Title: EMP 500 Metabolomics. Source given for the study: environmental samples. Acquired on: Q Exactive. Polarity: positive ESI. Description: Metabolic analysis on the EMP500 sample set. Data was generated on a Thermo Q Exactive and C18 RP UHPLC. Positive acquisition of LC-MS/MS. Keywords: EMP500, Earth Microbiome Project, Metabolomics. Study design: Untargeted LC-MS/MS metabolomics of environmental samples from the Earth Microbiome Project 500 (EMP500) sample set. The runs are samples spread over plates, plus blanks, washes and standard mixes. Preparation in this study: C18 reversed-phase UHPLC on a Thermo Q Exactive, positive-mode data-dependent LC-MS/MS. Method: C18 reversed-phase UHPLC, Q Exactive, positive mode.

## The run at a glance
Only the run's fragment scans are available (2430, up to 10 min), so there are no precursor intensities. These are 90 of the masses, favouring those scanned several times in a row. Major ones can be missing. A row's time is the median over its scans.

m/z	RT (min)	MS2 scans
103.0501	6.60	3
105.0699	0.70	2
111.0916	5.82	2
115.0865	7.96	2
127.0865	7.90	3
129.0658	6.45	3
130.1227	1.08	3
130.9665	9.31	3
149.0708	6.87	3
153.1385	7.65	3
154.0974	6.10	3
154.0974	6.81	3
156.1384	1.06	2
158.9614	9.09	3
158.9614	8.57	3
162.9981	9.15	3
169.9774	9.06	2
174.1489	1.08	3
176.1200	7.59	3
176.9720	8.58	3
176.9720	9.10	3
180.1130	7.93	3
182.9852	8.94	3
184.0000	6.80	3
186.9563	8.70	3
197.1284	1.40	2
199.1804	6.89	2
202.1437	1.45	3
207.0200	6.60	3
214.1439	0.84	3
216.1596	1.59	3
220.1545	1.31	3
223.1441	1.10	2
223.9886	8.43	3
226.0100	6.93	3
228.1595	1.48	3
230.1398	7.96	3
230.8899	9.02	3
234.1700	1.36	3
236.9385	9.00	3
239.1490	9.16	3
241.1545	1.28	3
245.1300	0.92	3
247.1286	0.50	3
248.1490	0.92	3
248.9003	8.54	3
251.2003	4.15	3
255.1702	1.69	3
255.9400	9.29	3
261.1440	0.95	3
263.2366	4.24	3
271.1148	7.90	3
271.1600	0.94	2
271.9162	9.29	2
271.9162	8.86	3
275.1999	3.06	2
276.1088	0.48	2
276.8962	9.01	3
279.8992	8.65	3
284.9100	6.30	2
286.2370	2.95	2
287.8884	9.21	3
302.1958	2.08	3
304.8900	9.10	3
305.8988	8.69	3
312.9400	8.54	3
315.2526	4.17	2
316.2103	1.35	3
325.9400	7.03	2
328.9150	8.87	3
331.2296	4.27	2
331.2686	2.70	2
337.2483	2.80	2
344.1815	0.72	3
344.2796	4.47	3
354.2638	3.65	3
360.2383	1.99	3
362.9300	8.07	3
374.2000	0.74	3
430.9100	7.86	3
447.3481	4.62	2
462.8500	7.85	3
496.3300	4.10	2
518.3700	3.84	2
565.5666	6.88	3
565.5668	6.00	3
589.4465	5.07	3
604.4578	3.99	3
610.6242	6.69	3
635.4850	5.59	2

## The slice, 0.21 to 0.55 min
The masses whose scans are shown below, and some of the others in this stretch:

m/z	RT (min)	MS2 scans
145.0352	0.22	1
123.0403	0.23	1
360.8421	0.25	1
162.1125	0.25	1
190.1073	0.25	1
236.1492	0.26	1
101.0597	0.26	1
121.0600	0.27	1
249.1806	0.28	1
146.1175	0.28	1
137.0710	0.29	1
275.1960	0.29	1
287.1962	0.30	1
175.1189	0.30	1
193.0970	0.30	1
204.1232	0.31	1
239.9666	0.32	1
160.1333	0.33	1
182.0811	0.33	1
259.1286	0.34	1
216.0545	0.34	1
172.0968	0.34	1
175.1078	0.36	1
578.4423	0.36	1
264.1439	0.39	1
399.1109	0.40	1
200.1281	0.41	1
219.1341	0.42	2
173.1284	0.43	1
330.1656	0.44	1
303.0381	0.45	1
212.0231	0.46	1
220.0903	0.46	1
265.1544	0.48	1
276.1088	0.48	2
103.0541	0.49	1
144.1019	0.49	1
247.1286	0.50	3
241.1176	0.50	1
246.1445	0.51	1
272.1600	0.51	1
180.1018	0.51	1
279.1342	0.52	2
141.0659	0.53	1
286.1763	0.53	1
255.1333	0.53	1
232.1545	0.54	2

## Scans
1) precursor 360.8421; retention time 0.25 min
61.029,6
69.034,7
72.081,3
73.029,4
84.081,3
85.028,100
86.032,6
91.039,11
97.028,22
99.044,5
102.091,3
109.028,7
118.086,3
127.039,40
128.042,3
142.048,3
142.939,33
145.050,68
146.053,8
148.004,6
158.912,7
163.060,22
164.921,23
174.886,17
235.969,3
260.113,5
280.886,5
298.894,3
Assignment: By mass alone: 91.039 C3H7O3+, 85.028 C4H5O2+, 69.034 C4H5O+, 61.029 C2H5O2+. Formula: undetermined. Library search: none.

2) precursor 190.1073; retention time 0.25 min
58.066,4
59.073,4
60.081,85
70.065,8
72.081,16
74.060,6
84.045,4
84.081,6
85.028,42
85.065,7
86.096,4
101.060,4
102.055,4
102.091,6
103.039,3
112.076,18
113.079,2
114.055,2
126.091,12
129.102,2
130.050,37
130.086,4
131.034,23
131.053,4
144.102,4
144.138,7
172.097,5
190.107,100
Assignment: The ion is C8H16NO4+. Confidence 1.00.
Annotated peaks:
- 58.066 = C3H8N+
- 60.081 = C3H10N+
- 70.065 = C4H8N+
- 72.081 = C4H10N+
- 74.060 = C3H8NO+
- 84.045 = C4H6NO+
- 84.081 = C5H10N+
- 85.028 = C4H5O2+
- 85.065 = C5H9O+
- 86.096 = C5H12N+
- 101.060 = C5H9O2+ (loss of C3H7NO2)
- 102.055 = C4H8NO2+ (loss of C4H8O2)
- 102.091 = C5H12NO+ (loss of C3H4O3)
- 112.076 = C6H10NO+ (loss of C2H6O3)
- 126.091 = C7H12NO+ (loss of CH2O2 + H2O)
- 130.050 = C5H8NO3+ (loss of C3H8O)
- 130.086 = C6H12NO2+ (loss of C2H4O2)
- 131.034 = C5H7O4+ (loss of C3H9N)
- 144.102 = C7H14NO2+ (loss of CH2O2)
- 172.097 = C8H14NO3+ (loss of H2O)
- 190.107 = C8H16NO4+ (precursor)

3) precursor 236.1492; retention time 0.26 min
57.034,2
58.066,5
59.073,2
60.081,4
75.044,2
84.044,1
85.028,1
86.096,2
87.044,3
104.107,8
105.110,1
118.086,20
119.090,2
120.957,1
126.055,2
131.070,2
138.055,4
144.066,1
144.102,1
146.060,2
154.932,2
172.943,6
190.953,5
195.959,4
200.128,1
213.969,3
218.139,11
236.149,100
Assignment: Best ion formula, uncertain: C10H22NO5+. Confidence 0.88.
Annotated peaks:
- 57.034 = C3H5O+
- 58.066 = C3H8N+
- 60.081 = C3H10N+
- 75.044 = C3H7O2+
- 84.044 = C4H6NO+
- 85.028 = C4H5O2+
- 86.096 = C5H12N+
- 87.044 = C4H7O2+
- 104.107 = C5H14NO+
- 118.086 = C5H12NO2+
- 126.055 = C6H8NO2+
- 131.070 = C6H11O3+
- 138.055 = C7H8NO2+
- 144.102 = C7H14NO2+ (loss of C3H8O3)
- 200.128 = C10H18NO3+ (loss of 2 H2O)
- 218.139 = C10H20NO4+ (loss of H2O)
- 236.149 = C10H22NO5+ (precursor)

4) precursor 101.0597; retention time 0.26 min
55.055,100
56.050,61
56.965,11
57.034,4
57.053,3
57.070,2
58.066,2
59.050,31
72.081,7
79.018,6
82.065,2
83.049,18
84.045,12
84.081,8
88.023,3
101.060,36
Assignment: C5H9O2+; most likely C5H8O2 as [M+H]+. No structure assigned. Confidence 0.98.
Ranked candidates for C5H8O2 [M+H]+:
- 25% 5-valerolactone, O=C1CCCCO1
- 5% 4-pentenoic acid, C=CCCC(=O)O
- 5% Gamma-Valerolactone, CC1CCC(=O)O1
- 3% Glutaraldehyde, O=CCCCC=O
- 62% other
Annotated peaks:
- 55.055 = C4H7+ (loss of CH2O2)
- 59.050 = C3H7O+ (loss of C2H2O)
- 83.049 = C5H7O+ (loss of H2O)
- 101.060 = C5H9O2+ (precursor)

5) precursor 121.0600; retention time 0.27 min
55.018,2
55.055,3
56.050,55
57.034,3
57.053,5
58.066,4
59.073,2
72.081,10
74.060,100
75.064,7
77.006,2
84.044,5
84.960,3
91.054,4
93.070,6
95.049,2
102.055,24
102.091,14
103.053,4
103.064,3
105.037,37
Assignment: Best ion formula, uncertain: C3H9N2O3+.

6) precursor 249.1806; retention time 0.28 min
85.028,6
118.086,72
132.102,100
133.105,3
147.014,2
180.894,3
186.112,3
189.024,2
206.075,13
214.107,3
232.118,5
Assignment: Best ion formula, uncertain: C11H25N2O4+. Confidence 0.78.
Annotated peaks:
- 85.028 = C4H5O2+
- 118.086 = C5H12NO2+
- 132.102 = C6H14NO2+

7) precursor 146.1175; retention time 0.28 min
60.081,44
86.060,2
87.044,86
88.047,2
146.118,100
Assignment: The ion is C7H16NO2+. Confidence 1.00.
Annotated peaks:
- 60.081 = C3H10N+ (loss of C4H6O2)
- 87.044 = C4H7O2+ (loss of C3H9N)
- 146.118 = C7H16NO2+ (precursor)

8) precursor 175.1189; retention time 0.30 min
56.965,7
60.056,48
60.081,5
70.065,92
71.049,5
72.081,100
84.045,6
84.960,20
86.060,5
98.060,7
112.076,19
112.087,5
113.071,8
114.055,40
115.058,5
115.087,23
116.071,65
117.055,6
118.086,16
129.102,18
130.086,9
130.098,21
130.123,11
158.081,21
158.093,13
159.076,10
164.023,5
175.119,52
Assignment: The ion is C6H15N4O2+. Confidence 1.00.
Annotated peaks:
- 60.081 = C3H10N+
- 70.065 = C4H8N+
- 71.049 = C4H7O+
- 72.081 = C4H10N+
- 84.045 = C4H6NO+ (loss of C2H9N3O)
- 86.060 = C4H8NO+ (loss of C2H7N3O)
- 98.060 = C5H8NO+ (loss of CH7N3O)
- 112.087 = C5H10N3+ (loss of CH5NO2)
- 113.071 = C5H9N2O+ (loss of CH6N2O)
- 114.055 = C5H8NO2+ (loss of CH7N3)
- 115.087 = C5H11N2O+ (loss of CH4N2O)
- 116.071 = C5H10NO2+ (loss of CH5N3)
- 118.086 = C5H12NO2+ (loss of CH3N3)
- 130.098 = C5H12N3O+ (loss of CH3NO)
- 158.093 = C6H12N3O2+ (loss of NH3)
- 175.119 = C6H15N4O2+ (precursor)

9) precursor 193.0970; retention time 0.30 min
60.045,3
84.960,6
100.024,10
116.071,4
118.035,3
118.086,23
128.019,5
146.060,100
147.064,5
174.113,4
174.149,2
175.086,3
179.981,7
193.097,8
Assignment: C10H13N2O2+; most likely C10H12N2O2 as [M+H]+. No structure assigned. Confidence 0.72.
Annotated peaks:
- 116.071 = C5H10NO2+ (loss of C5H3N)
- 146.060 = C9H8NO+ (loss of CH5NO)
- 193.097 = C10H13N2O2+ (precursor)

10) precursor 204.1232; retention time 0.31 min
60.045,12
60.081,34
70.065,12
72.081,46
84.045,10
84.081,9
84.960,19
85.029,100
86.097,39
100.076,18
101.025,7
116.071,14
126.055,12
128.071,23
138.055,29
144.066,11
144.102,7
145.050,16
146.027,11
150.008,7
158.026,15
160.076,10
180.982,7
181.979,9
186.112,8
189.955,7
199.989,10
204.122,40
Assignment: The ion is C9H18NO4+. Confidence 1.00.
Annotated peaks:
- 60.045 = C2H6NO+
- 60.081 = C3H10N+
- 70.065 = C4H8N+
- 72.081 = C4H10N+
- 84.045 = C4H6NO+
- 84.081 = C5H10N+
- 85.029 = C4H5O2+
- 86.097 = C5H12N+
- 100.076 = C5H10NO+
- 116.071 = C5H10NO2+ (loss of C4H8O2)
- 126.055 = C6H8NO2+
- 128.071 = C6H10NO2+ (loss of C3H8O2)
- 138.055 = C7H8NO2+
- 144.066 = C6H10NO3+ (loss of C3H8O)
- 144.102 = C7H14NO2+ (loss of C2H4O2)
- 145.050 = C6H9O4+ (loss of C3H9N)
- 186.112 = C9H16NO3+ (loss of H2O)
- 204.122 = C9H18NO4+ (precursor)

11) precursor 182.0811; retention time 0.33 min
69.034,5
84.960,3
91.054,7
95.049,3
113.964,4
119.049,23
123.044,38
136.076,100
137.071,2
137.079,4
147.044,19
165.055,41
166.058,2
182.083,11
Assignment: [M+H]+ of Tyrosine (C9H11NO3); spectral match. NC(Cc1ccc(O)cc1)C(=O)O.
Annotated peaks:
- 91.054 = C7H7+ (loss of C2H5NO3)
- 95.049 = C6H7O+ (loss of C3H5NO2)
- 119.049 = C8H7O+ (loss of CH5NO2)
- 123.044 = C7H7O2+ (loss of C2H5NO)
- 136.076 = C8H10NO+ (loss of CH2O2)
- 147.044 = C9H7O2+ (loss of H2O + NH3)
- 165.055 = C9H9O3+ (loss of NH3)
- 182.083 = C9H12NO3+ (precursor)

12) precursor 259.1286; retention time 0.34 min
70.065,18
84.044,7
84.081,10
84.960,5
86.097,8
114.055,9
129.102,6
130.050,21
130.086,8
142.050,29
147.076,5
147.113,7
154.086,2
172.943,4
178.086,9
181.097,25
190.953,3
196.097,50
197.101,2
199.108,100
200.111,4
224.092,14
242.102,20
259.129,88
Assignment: C11H19N2O5+; most likely C11H18N2O5 as [M+H]+. No structure assigned. Confidence 0.91. Likely class: Carboxylic acids and derivatives.
Annotated peaks:
- 70.065 = C4H8N+
- 84.044 = C4H6NO+
- 84.081 = C5H10N+
- 86.097 = C5H12N+
- 114.055 = C5H8NO2+
- 129.102 = C6H13N2O+
- 130.050 = C5H8NO3+
- 130.086 = C6H12NO2+
- 142.050 = C6H8NO3+
- 147.076 = C5H11N2O3+
- 147.113 = C6H15N2O2+
- 178.086 = C10H12NO2+
- 181.097 = C9H13N2O2+ (loss of C2H6O3)
- 196.097 = C10H14NO3+ (loss of CH5NO2)
- 199.108 = C9H15N2O3+ (loss of C2H4O2)
- 224.092 = C11H14NO4+ (loss of H2O + NH3)
- 242.102 = C11H16NO5+ (loss of NH3)
- 259.129 = C11H19N2O5+ (precursor)

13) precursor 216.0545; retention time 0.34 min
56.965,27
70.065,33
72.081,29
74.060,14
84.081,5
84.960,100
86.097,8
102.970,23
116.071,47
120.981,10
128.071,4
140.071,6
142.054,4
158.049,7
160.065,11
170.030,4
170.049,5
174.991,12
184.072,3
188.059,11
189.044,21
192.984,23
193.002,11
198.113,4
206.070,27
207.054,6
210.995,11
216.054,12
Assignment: Probably not a sample metabolite as such: calcium adduct ion, CaC7H14NO4+. Confidence 0.56.

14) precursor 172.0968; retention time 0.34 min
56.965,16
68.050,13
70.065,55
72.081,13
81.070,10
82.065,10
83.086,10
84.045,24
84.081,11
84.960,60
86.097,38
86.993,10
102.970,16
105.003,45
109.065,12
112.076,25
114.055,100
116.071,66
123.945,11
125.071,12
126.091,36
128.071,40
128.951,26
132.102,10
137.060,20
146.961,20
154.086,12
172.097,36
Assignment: C8H14NO3+; most likely C8H13NO3 as [M+H]+. No structure assigned. Confidence 0.90.
Ranked candidates for C8H13NO3 [M+H]+:
- 7% diethadione, CCC1(CC)COC(=O)NC1=O
- 4% 1-(3-hydroxyprop-2-enyl)pyrrolidine-2-carboxylic acid, O=C(O)C1CCCN1CC=CO
- 89% other
Annotated peaks:
- 68.050 = C4H6N+
- 70.065 = C4H8N+
- 72.081 = C4H10N+
- 81.070 = C6H9+ (loss of C2H5NO3)
- 82.065 = C5H8N+ (loss of C3H6O3)
- 83.086 = C6H11+ (loss of C2H3NO3)
- 84.045 = C4H6NO+ (loss of C4H8O2)
- 84.081 = C5H10N+ (loss of C3H4O3)
- 86.097 = C5H12N+ (loss of C3H2O3)
- 109.065 = C7H9O+ (loss of CH5NO2)
- 112.076 = C6H10NO+ (loss of C2H4O2)
- 114.055 = C5H8NO2+ (loss of C3H6O)
- 116.071 = C5H10NO2+ (loss of C3H4O)
- 126.091 = C7H12NO+ (loss of CH2O2)
- 128.071 = C6H10NO2+ (loss of C2H4O)
- 137.060 = C8H9O2+ (loss of H2O + NH3)
- 154.086 = C8H12NO2+ (loss of H2O)
- 172.097 = C8H14NO3+ (precursor)

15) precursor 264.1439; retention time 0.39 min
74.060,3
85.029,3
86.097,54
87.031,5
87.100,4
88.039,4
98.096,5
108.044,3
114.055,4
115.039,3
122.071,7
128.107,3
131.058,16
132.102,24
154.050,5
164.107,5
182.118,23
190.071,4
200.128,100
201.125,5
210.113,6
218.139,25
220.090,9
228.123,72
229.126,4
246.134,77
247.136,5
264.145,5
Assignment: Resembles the [M+H]+ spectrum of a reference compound (CC(C)CC(NC(C=O)C(O)C(O)C(O)CO)C(=O)O, m/z 294.1547); the precursor differs by -CH2O. 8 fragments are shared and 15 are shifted. That gives C11H21NO6 ([M+H]+). The formula is firmer than the structure.
Annotated peaks:
- 85.029 = C4H5O2+
- 86.097 = C5H12N+
- 88.039 = C3H6NO2+
- 98.096 = C6H12N+
- 114.055 = C5H8NO2+
- 128.107 = C7H14NO+
- 132.102 = C6H14NO2+
- 164.107 = C10H14NO+
- 182.118 = C10H16NO2+
- 190.071 = C7H12NO5+ (loss of C4H10O)
- 200.128 = C10H18NO3+ (loss of CH2O2 + H2O)
- 210.113 = C11H16NO3+ (loss of 3 H2O)
- 218.139 = C10H20NO4+ (loss of CH2O2)
- 228.123 = C11H18NO4+ (loss of 2 H2O)
- 246.134 = C11H20NO5+ (loss of H2O)
- 264.145 = C11H22NO6+ (precursor)

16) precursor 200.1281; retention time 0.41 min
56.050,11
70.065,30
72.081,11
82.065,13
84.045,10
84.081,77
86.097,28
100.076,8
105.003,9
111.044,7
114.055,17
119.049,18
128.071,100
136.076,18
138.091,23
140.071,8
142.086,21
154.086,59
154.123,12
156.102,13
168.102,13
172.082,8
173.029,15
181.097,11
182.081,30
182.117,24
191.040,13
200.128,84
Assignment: The ion is C10H18NO3+. Confidence 0.99.
Annotated peaks:
- 56.050 = C3H6N+
- 70.065 = C4H8N+
- 72.081 = C4H10N+
- 82.065 = C5H8N+
- 84.045 = C4H6NO+
- 84.081 = C5H10N+
- 86.097 = C5H12N+
- 100.076 = C5H10NO+
- 111.044 = C6H7O2+ (loss of C4H11NO)
- 114.055 = C5H8NO2+ (loss of C5H10O)
- 119.049 = C8H7O+
- 128.071 = C6H10NO2+ (loss of C4H8O)
- 136.076 = C8H10NO+
- 138.091 = C8H12NO+ (loss of C2H6O2)
- 140.071 = C7H10NO2+ (loss of C3H8O)
- 142.086 = C7H12NO2+ (loss of C3H6O)
- 154.086 = C8H12NO2+ (loss of C2H6O)
- 154.123 = C9H16NO+ (loss of CH2O2)
- 156.102 = C8H14NO2+ (loss of C2H4O)
- 168.102 = C9H14NO2+ (loss of CH4O)
- 182.117 = C10H16NO2+ (loss of H2O)
- 200.128 = C10H18NO3+ (precursor)

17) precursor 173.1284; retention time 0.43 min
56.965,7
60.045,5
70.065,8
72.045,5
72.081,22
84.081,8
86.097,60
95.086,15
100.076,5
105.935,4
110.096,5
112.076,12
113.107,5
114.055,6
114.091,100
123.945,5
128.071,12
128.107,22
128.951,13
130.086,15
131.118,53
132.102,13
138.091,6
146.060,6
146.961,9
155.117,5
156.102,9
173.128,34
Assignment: The ion is C8H17N2O2+. Confidence 1.00. Likely class: Carboxylic acids and derivatives.
Annotated peaks:
- 60.045 = C2H6NO+
- 70.065 = C4H8N+
- 72.045 = C3H6NO+
- 72.081 = C4H10N+
- 84.081 = C5H10N+ (loss of C3H7NO2)
- 86.097 = C5H12N+ (loss of C3H5NO2)
- 95.086 = C7H11+ (loss of CH6N2O2)
- 100.076 = C5H10NO+ (loss of C3H7NO)
- 110.096 = C7H12N+ (loss of CH5NO2)
- 112.076 = C6H10NO+ (loss of C2H7NO)
- 113.107 = C6H13N2+ (loss of C2H4O2)
- 114.055 = C5H8NO2+ (loss of C3H9N)
- 114.091 = C6H12NO+ (loss of C2H5NO)
- 128.071 = C6H10NO2+ (loss of C2H7N)
- 128.107 = C7H14NO+ (loss of CH3NO)
- 130.086 = C6H12NO2+ (loss of C2H5N)
- 131.118 = C6H15N2O+ (loss of C2H2O)
- 132.102 = C6H14NO2+ (loss of C2H3N)
- 138.091 = C8H12NO+ (loss of H2O + NH3)
- 155.117 = C8H15N2O+ (loss of H2O)
- 156.102 = C8H14NO2+ (loss of NH3)
- 173.128 = C8H17N2O2+ (precursor)

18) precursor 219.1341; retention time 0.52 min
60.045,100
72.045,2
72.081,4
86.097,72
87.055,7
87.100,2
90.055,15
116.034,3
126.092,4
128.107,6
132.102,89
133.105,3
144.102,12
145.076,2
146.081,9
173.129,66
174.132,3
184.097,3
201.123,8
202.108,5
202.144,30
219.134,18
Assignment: C9H18N2O4, seen as [M+H]+. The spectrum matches Serylleucine, CC(C)CC(NC(=O)C(N)CO)C(=O)O (MSI level 2). Could also be Ser-Ile (CCC(C)C(NC(=O)C(N)CO)C(=O)O).
Annotated peaks:
- 60.045 = C2H6NO+
- 72.081 = C4H10N+
- 86.097 = C5H12N+
- 87.055 = C3H7N2O+
- 90.055 = C3H8NO2+
- 126.092 = C7H12NO+ (loss of C2H7NO3)
- 128.107 = C7H14NO+ (loss of C2H5NO3)
- 132.102 = C6H14NO2+ (loss of C3H5NO2)
- 173.129 = C8H17N2O2+ (loss of CH2O2)
- 184.097 = C9H14NO3+ (loss of H2O + NH3)
- 201.123 = C9H17N2O3+ (loss of H2O)
- 202.108 = C9H16NO4+ (loss of NH3)
- 219.134 = C9H19N2O4+ (precursor)

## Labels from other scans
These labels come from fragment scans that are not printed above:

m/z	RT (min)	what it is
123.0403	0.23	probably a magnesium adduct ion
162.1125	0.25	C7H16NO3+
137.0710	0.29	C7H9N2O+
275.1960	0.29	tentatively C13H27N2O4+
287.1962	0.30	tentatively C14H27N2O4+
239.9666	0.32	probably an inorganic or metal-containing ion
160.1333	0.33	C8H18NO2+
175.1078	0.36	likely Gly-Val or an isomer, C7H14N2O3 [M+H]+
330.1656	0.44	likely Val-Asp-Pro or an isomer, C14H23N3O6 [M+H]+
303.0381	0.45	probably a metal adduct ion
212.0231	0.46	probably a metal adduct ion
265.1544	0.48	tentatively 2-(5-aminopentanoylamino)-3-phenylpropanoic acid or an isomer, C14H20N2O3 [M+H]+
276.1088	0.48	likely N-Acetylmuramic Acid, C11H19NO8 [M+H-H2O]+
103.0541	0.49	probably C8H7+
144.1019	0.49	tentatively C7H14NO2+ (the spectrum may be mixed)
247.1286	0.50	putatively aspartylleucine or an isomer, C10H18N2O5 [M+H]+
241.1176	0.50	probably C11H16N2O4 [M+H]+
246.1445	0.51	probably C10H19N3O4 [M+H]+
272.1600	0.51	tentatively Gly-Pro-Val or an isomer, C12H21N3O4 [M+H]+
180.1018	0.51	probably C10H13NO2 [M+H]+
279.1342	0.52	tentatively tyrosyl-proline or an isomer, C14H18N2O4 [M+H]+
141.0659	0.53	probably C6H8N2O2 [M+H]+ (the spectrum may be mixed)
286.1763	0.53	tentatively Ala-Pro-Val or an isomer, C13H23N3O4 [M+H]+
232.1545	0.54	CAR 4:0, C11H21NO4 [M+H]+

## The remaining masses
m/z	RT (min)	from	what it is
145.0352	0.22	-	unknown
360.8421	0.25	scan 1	unknown
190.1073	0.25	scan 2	C8H16NO4+
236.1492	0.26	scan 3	tentatively C10H22NO5+
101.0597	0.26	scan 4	probably C5H8O2 [M+H]+
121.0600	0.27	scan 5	tentatively C3H9N2O3+
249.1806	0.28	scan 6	tentatively C11H25N2O4+
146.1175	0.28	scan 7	C7H16NO2+
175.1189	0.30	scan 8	C6H15N4O2+
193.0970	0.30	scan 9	probably C10H12N2O2 [M+H]+
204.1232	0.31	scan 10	C9H18NO4+
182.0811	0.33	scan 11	putatively Tyrosine, C9H11NO3 [M+H]+
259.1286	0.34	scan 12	probably C11H18N2O5 [M+H]+
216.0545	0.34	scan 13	probably a calcium adduct ion
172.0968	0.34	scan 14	probably C8H13NO3 [M+H]+
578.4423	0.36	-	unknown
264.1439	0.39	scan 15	probably C11H21NO6 [M+H]+
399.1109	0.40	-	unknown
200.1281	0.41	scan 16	C10H18NO3+
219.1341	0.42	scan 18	putatively Serylleucine or an isomer, C9H18N2O4 [M+H]+
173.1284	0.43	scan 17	C8H17N2O2+
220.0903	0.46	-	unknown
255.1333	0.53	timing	probably [M+H-NH3]+ of the molecule that gives 272.1600 (tentatively Gly-Pro-Val or an isomer)

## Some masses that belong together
- At 0.51 min, 2 masses probably come from one molecule, tentatively Gly-Pro-Val or an isomer (C12H21N3O4): 272.1600 [M+H]+ and 255.1333 [M+H-NH3]+.